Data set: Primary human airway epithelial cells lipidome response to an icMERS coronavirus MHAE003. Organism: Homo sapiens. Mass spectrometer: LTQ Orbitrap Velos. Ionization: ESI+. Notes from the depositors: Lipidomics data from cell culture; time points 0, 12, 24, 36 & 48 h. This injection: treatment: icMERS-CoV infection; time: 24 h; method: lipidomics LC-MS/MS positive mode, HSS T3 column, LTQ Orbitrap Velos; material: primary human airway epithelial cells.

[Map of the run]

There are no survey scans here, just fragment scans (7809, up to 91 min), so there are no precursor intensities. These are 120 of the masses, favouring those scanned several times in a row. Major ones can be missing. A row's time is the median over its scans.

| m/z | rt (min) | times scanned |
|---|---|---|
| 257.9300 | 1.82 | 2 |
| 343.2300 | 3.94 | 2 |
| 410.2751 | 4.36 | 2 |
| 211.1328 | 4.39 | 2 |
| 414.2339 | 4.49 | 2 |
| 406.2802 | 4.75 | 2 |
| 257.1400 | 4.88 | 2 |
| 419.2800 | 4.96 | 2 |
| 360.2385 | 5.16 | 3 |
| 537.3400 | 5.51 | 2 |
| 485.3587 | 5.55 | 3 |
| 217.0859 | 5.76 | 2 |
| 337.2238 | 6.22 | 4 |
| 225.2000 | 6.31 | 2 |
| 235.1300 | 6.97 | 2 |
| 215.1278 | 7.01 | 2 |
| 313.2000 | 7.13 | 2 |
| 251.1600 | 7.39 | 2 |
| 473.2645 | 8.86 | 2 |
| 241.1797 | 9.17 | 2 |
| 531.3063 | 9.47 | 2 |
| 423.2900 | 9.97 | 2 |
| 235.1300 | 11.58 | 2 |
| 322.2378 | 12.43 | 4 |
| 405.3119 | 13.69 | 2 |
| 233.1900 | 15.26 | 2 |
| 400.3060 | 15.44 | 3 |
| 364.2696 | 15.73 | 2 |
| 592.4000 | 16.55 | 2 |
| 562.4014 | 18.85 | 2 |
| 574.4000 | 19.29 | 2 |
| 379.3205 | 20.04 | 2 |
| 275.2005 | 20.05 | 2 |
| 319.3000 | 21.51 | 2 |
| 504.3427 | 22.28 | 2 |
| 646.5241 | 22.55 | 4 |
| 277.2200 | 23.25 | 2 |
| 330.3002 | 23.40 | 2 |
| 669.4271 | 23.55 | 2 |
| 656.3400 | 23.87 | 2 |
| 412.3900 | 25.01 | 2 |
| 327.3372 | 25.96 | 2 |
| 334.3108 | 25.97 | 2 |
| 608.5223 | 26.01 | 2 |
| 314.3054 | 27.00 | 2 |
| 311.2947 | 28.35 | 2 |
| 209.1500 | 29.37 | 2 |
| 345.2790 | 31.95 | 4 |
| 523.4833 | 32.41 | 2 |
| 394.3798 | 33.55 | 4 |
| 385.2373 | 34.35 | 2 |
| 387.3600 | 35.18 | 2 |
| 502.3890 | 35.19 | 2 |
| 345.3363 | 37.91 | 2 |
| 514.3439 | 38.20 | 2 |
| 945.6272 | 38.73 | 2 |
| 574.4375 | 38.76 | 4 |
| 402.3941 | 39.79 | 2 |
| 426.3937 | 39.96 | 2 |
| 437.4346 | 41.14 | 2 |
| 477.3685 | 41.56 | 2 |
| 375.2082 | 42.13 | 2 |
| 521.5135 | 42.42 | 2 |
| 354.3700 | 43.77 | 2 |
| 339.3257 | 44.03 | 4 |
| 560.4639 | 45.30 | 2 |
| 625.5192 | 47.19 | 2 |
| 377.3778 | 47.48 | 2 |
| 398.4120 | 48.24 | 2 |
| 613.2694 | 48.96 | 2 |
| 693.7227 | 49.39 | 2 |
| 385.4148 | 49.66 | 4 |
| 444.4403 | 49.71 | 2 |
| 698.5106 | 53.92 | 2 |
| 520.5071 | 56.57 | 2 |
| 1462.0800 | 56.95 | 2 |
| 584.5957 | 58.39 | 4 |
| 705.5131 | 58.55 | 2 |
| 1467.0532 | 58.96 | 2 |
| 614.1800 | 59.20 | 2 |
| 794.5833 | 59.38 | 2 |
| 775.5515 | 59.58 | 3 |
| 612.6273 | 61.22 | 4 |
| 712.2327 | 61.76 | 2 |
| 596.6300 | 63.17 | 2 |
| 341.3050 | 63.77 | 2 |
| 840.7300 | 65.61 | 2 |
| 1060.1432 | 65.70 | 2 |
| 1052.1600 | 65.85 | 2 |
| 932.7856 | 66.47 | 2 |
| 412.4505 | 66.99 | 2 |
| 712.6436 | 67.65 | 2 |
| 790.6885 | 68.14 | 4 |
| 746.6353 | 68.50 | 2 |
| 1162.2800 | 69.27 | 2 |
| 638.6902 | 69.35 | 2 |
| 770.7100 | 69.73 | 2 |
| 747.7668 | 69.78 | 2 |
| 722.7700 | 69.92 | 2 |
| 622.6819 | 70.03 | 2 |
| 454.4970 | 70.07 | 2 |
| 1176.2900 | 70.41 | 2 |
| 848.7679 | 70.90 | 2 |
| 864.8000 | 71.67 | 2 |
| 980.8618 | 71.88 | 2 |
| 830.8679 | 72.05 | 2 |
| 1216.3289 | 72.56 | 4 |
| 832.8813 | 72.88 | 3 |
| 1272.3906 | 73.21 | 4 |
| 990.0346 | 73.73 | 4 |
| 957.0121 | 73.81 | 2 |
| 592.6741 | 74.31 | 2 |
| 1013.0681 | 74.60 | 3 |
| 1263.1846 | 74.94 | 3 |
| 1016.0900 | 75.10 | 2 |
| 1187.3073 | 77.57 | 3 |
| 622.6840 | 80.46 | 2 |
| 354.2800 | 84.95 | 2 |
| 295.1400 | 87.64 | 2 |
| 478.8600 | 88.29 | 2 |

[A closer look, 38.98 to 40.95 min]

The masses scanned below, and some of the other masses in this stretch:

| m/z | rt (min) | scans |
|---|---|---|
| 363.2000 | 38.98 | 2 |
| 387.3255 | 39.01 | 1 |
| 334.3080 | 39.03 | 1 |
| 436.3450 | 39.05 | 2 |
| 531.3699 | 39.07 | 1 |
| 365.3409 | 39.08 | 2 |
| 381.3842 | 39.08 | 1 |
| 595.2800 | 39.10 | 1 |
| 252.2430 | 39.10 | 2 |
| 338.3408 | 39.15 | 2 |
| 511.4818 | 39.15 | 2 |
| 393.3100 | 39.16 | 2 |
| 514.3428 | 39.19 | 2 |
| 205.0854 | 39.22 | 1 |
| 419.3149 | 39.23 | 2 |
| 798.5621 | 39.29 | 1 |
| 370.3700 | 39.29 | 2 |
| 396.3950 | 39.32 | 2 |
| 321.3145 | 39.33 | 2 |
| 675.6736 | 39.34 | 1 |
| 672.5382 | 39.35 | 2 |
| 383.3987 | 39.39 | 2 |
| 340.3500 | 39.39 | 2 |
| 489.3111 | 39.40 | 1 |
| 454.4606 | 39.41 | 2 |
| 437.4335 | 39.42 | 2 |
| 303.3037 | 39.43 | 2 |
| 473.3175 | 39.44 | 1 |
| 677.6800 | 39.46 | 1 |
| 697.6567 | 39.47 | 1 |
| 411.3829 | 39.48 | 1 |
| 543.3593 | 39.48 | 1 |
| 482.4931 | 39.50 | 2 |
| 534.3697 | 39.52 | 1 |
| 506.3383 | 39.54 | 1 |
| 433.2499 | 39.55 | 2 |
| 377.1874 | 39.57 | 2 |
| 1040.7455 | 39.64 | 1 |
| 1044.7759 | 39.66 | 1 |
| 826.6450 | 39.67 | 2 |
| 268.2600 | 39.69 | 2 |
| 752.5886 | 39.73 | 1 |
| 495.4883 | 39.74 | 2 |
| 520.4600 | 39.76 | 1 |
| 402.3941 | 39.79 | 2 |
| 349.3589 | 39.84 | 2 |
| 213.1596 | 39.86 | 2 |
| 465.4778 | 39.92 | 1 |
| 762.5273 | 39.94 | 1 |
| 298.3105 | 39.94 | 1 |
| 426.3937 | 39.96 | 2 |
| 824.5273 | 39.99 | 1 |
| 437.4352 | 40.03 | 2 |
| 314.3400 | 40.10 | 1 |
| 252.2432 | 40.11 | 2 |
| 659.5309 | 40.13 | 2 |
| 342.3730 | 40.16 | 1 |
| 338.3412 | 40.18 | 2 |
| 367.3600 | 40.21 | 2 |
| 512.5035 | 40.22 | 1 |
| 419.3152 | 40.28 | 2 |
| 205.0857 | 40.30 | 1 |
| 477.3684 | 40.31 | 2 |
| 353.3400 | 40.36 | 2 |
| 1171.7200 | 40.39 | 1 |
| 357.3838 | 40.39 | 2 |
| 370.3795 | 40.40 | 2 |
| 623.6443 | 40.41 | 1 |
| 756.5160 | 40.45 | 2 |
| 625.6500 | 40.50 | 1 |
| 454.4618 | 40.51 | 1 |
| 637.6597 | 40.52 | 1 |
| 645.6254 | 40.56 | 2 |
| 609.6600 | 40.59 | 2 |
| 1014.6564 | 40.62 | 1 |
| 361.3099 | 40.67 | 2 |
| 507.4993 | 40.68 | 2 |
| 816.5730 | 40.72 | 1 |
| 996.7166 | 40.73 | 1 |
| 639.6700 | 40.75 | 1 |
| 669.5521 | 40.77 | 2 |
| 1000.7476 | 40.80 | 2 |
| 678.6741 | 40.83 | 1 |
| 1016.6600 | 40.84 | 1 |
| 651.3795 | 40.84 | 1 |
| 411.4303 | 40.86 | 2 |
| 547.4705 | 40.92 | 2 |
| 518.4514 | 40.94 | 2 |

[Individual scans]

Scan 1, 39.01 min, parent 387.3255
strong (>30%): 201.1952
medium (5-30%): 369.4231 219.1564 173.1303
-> Tentative composition C24H44NaO2+. Another ion of the same compound would help confirm this.

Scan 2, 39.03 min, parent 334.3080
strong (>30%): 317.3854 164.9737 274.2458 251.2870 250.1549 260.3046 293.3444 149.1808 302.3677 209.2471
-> Tentative composition C22H40NO+. This scan alone may not settle the call. Some main peaks are unassigned, so the spectrum may be mixed.

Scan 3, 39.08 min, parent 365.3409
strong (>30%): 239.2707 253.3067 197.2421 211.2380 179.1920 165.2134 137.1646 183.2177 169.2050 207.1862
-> Ion formula C24H45O2+; adduct and structure open. This scan alone may not settle the call. Some main peaks are unassigned, so the spectrum may be mixed.

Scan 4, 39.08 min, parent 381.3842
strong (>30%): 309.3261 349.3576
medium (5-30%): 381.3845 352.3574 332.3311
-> Tentative composition C24H49N2O+. This scan alone may not settle the call. (p = 0.70).
Peak assignments: 309.3261 = C20H41N2+ loss of C4H8O; 332.3311 = C23H42N+; 349.3576 = C23H45N2+ loss of CH4O; 352.3574 = C23H46NO+ loss of CH3N; 381.3845 = C24H49N2O+ (precursor)

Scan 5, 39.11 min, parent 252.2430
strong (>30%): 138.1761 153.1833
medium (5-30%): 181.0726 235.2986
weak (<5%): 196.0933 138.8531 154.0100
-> Ion formula C15H30N3+; adduct and structure open. This scan alone may not settle the call. Some main peaks are unassigned, so the spectrum may be mixed.

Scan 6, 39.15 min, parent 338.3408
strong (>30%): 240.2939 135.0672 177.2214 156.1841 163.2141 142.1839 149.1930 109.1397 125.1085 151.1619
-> Ion formula C22H44NO+; adduct and structure open. This scan alone may not settle the call. Some main peaks are unassigned, so the spectrum may be mixed.

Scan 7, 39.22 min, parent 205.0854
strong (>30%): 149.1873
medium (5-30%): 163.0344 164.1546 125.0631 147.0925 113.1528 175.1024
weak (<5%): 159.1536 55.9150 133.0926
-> Ion formula C12H13O3+; adduct and structure open. This scan alone may not settle the call. Some main peaks are unassigned, so the spectrum may be mixed.

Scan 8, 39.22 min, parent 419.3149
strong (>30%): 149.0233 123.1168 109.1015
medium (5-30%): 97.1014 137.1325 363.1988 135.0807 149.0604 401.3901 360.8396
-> Tentative composition C26H43O4+. (p = 0.86).
Peak assignments: 97.1014 = C7H13+; 109.1015 = C8H13+; 123.1168 = C9H15+; 135.0807 = C9H11O+; 137.1325 = C10H17+; 149.0233 = C8H5O3+; 149.0604 = C9H9O2+
Possible structures for C26H42O4 [M+H]+ (probability): Diisononyl phthalate, CC(C)CCCCCCOC(=O)c1ccccc1C(=O)OCCCCCCC(C)C 0.07; Octyl decyl phthalate, CCCCCCCCCCOC(=O)c1ccccc1C(=O)OCCCCCCCC 0.03; not listed 0.90

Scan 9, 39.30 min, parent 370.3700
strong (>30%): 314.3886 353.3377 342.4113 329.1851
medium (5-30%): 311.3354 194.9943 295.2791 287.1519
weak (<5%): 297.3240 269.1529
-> Tentative composition C23H48NO2+. This scan alone may not settle the call. Some main peaks are unassigned, so the spectrum may be mixed.

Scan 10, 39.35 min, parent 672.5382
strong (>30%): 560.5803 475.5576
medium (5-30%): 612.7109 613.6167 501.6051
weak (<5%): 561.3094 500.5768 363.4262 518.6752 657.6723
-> Likely inorganic or metal-containing ion. (p = 0.80)

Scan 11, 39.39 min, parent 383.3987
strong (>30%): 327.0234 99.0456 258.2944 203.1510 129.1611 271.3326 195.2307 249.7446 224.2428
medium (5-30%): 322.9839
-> Tentative composition C24H51N2O+. This scan alone may not settle the call. Some main peaks are unassigned, so the spectrum may be mixed.

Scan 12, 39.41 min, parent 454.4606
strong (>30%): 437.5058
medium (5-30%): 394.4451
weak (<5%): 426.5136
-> Tentative composition C29H60NO2+. This scan alone may not settle the call. Some main peaks are unassigned, so the spectrum may be mixed.

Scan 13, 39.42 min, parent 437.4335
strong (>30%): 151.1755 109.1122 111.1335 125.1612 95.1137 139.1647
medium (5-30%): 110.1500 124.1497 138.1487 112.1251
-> Tentative composition C29H57O2+. This scan alone may not settle the call. Some main peaks are unassigned, so the spectrum may be mixed.

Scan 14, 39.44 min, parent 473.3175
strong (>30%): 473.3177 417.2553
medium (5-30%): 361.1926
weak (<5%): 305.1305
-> Ion C29H46O3P+, likely [M+H]+ of C29H45O3P; structure open. (p = 0.70).
Peak assignments: 361.1926 = C21H30O3P+ loss of C8H16; 417.2553 = C25H38O3P+ loss of C4H8; 473.3177 = C29H46O3P+ (precursor)

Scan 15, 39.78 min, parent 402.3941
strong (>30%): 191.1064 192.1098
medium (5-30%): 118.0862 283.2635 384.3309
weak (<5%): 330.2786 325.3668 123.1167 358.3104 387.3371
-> Tentative composition C24H52NO3+. This scan alone may not settle the call.

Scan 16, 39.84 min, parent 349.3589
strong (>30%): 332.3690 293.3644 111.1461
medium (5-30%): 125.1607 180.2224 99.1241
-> Tentative composition C23H45N2+. This scan alone may not settle the call. Some main peaks are unassigned, so the spectrum may be mixed.

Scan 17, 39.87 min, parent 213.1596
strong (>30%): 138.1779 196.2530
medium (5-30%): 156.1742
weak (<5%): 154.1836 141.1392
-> Ion formula C11H21N2O2+; adduct and structure open. This scan alone may not settle the call. Some main peaks are unassigned, so the spectrum may be mixed.

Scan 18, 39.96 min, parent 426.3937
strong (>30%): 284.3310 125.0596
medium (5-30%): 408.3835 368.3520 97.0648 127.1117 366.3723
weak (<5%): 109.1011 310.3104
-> Ion C26H52NO3+, likely [M+H]+ of C26H51NO3; structure open. (p = 0.94).
Peak assignments: 97.0648 = C6H9O+; 109.1011 = C8H13+; 125.0596 = C7H9O2+; 127.1117 = C8H15O+; 284.3310 = C19H42N+ loss of C7H10O3; 310.3104 = C20H40NO+ loss of C6H12O2; 366.3723 = C24H48NO+ loss of C2H4O2; 368.3520 = C23H46NO2+ loss of C3H6O; 408.3835 = C26H50NO2+ loss of H2O

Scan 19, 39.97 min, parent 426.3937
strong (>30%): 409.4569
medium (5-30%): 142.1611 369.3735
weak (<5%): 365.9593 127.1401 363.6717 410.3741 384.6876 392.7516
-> Ion formula C26H52NO3+; adduct and structure open. This scan alone may not settle the call. Some main peaks are unassigned, so the spectrum may be mixed.

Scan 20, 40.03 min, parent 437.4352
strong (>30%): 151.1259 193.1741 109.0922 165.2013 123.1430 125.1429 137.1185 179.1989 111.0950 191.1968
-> Ion formula C29H57O2+; adduct and structure open. This scan alone may not settle the call. Some main peaks are unassigned, so the spectrum may be mixed.

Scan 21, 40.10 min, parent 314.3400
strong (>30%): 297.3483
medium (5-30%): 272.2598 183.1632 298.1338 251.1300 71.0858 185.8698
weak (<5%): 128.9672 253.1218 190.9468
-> Tentative composition C20H44NO+. This scan alone may not settle the call. Some main peaks are unassigned, so the spectrum may be mixed.

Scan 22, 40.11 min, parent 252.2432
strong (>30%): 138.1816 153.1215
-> Ion formula C15H30N3+; adduct and structure open. This scan alone may not settle the call. Some main peaks are unassigned, so the spectrum may be mixed.

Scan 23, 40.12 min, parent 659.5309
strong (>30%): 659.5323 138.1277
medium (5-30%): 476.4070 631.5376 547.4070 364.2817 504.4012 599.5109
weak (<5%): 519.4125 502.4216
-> Likely inorganic or metal-containing ion. This scan alone may not settle the call. (p = 0.78)

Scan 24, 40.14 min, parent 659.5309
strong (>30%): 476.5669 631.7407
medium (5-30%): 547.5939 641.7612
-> Likely inorganic or metal-containing ion. (p = 0.80)

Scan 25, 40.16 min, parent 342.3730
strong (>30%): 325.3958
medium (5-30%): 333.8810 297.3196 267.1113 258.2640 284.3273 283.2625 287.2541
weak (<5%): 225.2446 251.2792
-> Tentative composition C22H48NO+. This scan alone may not settle the call. Some main peaks are unassigned, so the spectrum may be mixed.

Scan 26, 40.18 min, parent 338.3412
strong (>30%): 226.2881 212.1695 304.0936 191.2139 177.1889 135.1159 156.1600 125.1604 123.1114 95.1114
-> Ion formula C22H44NO+; adduct and structure open. This scan alone may not settle the call. Some main peaks are unassigned, so the spectrum may be mixed.

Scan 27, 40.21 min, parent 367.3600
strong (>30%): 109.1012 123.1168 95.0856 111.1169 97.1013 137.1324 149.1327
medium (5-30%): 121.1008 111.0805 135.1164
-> Low-mass fragments fit 149.1327 C11H17+, 137.1324 C10H17+, 135.1164 C10H15+, 123.1168 C9H15+, 121.1008 C9H13+, 111.1169 C8H15+, 109.1012 C8H13+, 97.1013 C7H13+, 95.0856 C7H11+. Formula: undetermined. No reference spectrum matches.

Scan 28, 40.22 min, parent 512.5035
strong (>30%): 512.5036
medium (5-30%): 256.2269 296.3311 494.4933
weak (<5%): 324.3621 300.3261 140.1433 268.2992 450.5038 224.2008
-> Ion C32H66NO3+, likely [M+H]+ of C32H65NO3; structure open. (p = 0.87). Class: Fatty Acyls.
Peak assignments: 140.1433 = C9H18N+; 256.2269 = C15H30NO2+; 268.2992 = C18H38N+; 296.3311 = C20H42N+; 300.3261 = C19H42NO+; 324.3621 = C22H46N+ loss of C10H20O3; 450.5038 = C31H64N+ loss of CH2O3; 494.4933 = C32H64NO2+ loss of H2O; 512.5036 = C32H66NO3+ (precursor)

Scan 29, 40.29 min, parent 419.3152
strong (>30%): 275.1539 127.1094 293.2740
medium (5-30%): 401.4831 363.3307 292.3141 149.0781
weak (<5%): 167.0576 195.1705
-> Tentative composition C26H43O4+. This scan alone may not settle the call. Some main peaks are unassigned, so the spectrum may be mixed.

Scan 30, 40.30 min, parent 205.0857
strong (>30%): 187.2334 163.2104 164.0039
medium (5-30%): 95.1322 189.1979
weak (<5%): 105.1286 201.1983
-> Tentative composition C12H13O3+. Some main peaks are unassigned, so the spectrum may be mixed.

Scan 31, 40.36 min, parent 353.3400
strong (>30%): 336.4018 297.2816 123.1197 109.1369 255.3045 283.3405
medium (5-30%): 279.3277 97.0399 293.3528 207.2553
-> Ion formula C23H45O2+; adduct and structure open. This scan alone may not settle the call. Some main peaks are unassigned, so the spectrum may be mixed.

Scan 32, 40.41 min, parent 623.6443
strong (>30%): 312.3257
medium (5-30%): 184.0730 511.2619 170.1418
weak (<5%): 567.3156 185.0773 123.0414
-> The ion at 312.3257 would be the monomer if this is a proton-bound dimer. Candidate ion formulas, none certain: C40H83N2O2+, score 0.18. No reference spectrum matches.

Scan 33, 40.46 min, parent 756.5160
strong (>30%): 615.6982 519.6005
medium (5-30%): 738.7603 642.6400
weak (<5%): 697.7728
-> Ion formula C41H75NO9P+; adduct and structure open. This scan alone may not settle the call. Some main peaks are unassigned, so the spectrum may be mixed.

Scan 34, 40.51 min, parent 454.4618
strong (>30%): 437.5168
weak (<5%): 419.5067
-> Tentative composition C29H60NO2+. Some main peaks are unassigned, so the spectrum may be mixed.

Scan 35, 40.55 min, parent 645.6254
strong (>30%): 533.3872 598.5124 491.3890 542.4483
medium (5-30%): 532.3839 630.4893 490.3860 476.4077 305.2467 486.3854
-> Formula: undetermined. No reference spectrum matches.

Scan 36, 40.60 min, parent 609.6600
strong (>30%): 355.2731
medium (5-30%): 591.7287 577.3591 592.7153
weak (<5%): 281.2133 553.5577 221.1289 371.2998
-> Likely siloxane background ion. This scan alone may not settle the call. (p = 0.93)

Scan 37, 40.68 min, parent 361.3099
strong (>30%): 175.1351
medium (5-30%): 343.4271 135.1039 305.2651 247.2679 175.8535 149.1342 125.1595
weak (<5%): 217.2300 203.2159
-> Tentative composition C24H41O2+. This scan alone may not settle the call. Some main peaks are unassigned, so the spectrum may be mixed.

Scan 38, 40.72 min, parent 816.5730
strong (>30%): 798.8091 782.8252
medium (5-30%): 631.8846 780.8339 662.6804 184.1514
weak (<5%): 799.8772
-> Tentative composition C44H83NO10P+. This scan alone may not settle the call. Some main peaks are unassigned, so the spectrum may be mixed.

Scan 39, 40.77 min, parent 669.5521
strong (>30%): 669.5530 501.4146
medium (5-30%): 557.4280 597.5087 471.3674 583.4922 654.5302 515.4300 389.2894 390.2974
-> Likely inorganic or metal-containing ion. This scan alone may not settle the call. (p = 0.62)

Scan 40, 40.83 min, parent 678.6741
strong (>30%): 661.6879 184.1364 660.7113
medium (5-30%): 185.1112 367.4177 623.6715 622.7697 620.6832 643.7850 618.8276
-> Tentative composition C44H88NO3+. This scan alone may not settle the call. Some main peaks are unassigned, so the spectrum may be mixed.

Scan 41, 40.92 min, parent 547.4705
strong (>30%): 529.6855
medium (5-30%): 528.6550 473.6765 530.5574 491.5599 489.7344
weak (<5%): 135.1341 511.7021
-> Ion formula C35H63O4+; adduct and structure open. This scan alone may not settle the call.

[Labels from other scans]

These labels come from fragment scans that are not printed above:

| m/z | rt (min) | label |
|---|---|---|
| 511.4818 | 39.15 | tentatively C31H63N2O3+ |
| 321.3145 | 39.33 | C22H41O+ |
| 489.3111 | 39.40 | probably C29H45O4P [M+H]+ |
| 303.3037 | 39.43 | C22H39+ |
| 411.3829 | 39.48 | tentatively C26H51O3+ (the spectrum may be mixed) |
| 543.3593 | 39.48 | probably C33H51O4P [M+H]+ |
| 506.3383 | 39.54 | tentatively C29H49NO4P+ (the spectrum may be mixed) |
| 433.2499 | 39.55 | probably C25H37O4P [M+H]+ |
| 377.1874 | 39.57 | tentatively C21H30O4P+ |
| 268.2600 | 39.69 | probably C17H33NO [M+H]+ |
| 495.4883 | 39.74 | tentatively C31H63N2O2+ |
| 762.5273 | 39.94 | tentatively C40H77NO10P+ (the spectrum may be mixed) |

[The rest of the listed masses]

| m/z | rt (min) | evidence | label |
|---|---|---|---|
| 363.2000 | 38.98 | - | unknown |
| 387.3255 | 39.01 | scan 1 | tentatively C24H44NaO2+ |
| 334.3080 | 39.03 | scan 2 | tentatively C22H40NO+ (the spectrum may be mixed) |
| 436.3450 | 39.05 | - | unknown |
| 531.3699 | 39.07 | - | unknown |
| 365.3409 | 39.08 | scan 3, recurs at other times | probably C24H45O2+ (the spectrum may be mixed) (perhaps background, or a peak's tail) |
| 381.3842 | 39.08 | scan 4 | tentatively C24H49N2O+ |
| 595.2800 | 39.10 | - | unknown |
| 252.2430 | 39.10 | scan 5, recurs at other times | probably C15H30N3+ (the spectrum may be mixed) (perhaps background, or a peak's tail) |
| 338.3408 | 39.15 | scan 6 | probably C22H44NO+ (the spectrum may be mixed) |
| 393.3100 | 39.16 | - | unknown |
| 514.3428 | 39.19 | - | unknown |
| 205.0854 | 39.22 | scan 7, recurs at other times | probably C12H13O3+ (the spectrum may be mixed) (perhaps background, or a peak's tail) |
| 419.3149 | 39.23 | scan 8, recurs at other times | tentatively C26H43O4+ (perhaps background, or a peak's tail) |
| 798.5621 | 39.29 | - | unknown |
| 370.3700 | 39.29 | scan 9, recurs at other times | tentatively C23H48NO2+ (the spectrum may be mixed) (perhaps background, or a peak's tail) |
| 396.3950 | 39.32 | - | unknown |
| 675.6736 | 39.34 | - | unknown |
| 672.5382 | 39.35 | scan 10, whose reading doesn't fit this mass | unknown |
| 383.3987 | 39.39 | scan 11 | tentatively C24H51N2O+ (the spectrum may be mixed) |
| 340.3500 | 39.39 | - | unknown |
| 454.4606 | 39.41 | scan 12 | tentatively C29H60NO2+ (the spectrum may be mixed) |
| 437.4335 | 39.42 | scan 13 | tentatively C29H57O2+ (the spectrum may be mixed) |
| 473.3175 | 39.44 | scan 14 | probably C29H45O3P [M+H]+ |
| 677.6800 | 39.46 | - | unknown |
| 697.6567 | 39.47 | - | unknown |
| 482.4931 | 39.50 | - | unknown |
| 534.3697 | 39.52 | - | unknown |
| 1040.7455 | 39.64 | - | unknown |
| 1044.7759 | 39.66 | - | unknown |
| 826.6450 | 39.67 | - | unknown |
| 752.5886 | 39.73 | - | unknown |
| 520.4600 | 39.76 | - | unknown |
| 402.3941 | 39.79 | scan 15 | tentatively C24H52NO3+ |
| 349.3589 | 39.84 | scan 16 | tentatively C23H45N2+ (the spectrum may be mixed) |
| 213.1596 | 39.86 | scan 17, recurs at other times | probably C11H21N2O2+ (the spectrum may be mixed) (perhaps background, or a peak's tail) |
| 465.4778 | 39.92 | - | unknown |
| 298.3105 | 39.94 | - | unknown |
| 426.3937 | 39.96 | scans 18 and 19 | probably C26H51NO3 [M+H]+ |
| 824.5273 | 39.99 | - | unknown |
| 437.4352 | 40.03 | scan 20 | probably C29H57O2+ (the spectrum may be mixed) |
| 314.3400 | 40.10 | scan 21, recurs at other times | tentatively C20H44NO+ (the spectrum may be mixed) (perhaps background, or a peak's tail) |
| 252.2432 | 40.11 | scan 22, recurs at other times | probably C15H30N3+ (the spectrum may be mixed) (perhaps background, or a peak's tail) |
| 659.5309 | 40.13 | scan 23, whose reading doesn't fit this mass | unknown |
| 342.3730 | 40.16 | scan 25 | tentatively C22H48NO+ (the spectrum may be mixed) |
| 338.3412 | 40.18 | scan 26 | probably C22H44NO+ (the spectrum may be mixed) |
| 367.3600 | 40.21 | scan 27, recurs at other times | unknown (perhaps background, or a peak's tail) |
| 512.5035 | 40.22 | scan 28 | probably C32H65NO3 [M+H]+ |
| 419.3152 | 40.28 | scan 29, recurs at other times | tentatively C26H43O4+ (the spectrum may be mixed) (perhaps background, or a peak's tail) |
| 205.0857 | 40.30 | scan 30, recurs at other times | tentatively C12H13O3+ (the spectrum may be mixed) (perhaps background, or a peak's tail) |
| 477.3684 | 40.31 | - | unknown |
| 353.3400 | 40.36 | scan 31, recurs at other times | probably C23H45O2+ (the spectrum may be mixed) (perhaps background, or a peak's tail) |
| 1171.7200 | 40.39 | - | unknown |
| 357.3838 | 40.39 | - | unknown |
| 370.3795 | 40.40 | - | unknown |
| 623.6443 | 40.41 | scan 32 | unknown |
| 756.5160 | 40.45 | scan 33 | probably C41H75NO9P+ (the spectrum may be mixed) |
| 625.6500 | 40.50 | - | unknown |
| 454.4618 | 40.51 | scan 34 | tentatively C29H60NO2+ (the spectrum may be mixed) |
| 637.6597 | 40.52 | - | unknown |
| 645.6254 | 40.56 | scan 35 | unknown |
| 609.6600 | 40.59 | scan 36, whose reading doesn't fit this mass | unknown |
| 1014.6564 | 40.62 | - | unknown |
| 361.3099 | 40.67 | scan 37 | tentatively C24H41O2+ (the spectrum may be mixed) |
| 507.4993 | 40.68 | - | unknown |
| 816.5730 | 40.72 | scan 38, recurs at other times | tentatively C44H83NO10P+ (the spectrum may be mixed) (perhaps background, or a peak's tail) |
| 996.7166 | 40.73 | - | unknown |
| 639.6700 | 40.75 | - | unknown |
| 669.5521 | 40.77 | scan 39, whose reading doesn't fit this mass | unknown |
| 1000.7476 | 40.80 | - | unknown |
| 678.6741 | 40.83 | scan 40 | tentatively C44H88NO3+ (the spectrum may be mixed) |
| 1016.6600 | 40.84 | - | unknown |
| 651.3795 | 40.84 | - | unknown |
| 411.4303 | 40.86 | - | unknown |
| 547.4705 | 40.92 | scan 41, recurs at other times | probably C35H63O4+ (perhaps background, or a peak's tail) |
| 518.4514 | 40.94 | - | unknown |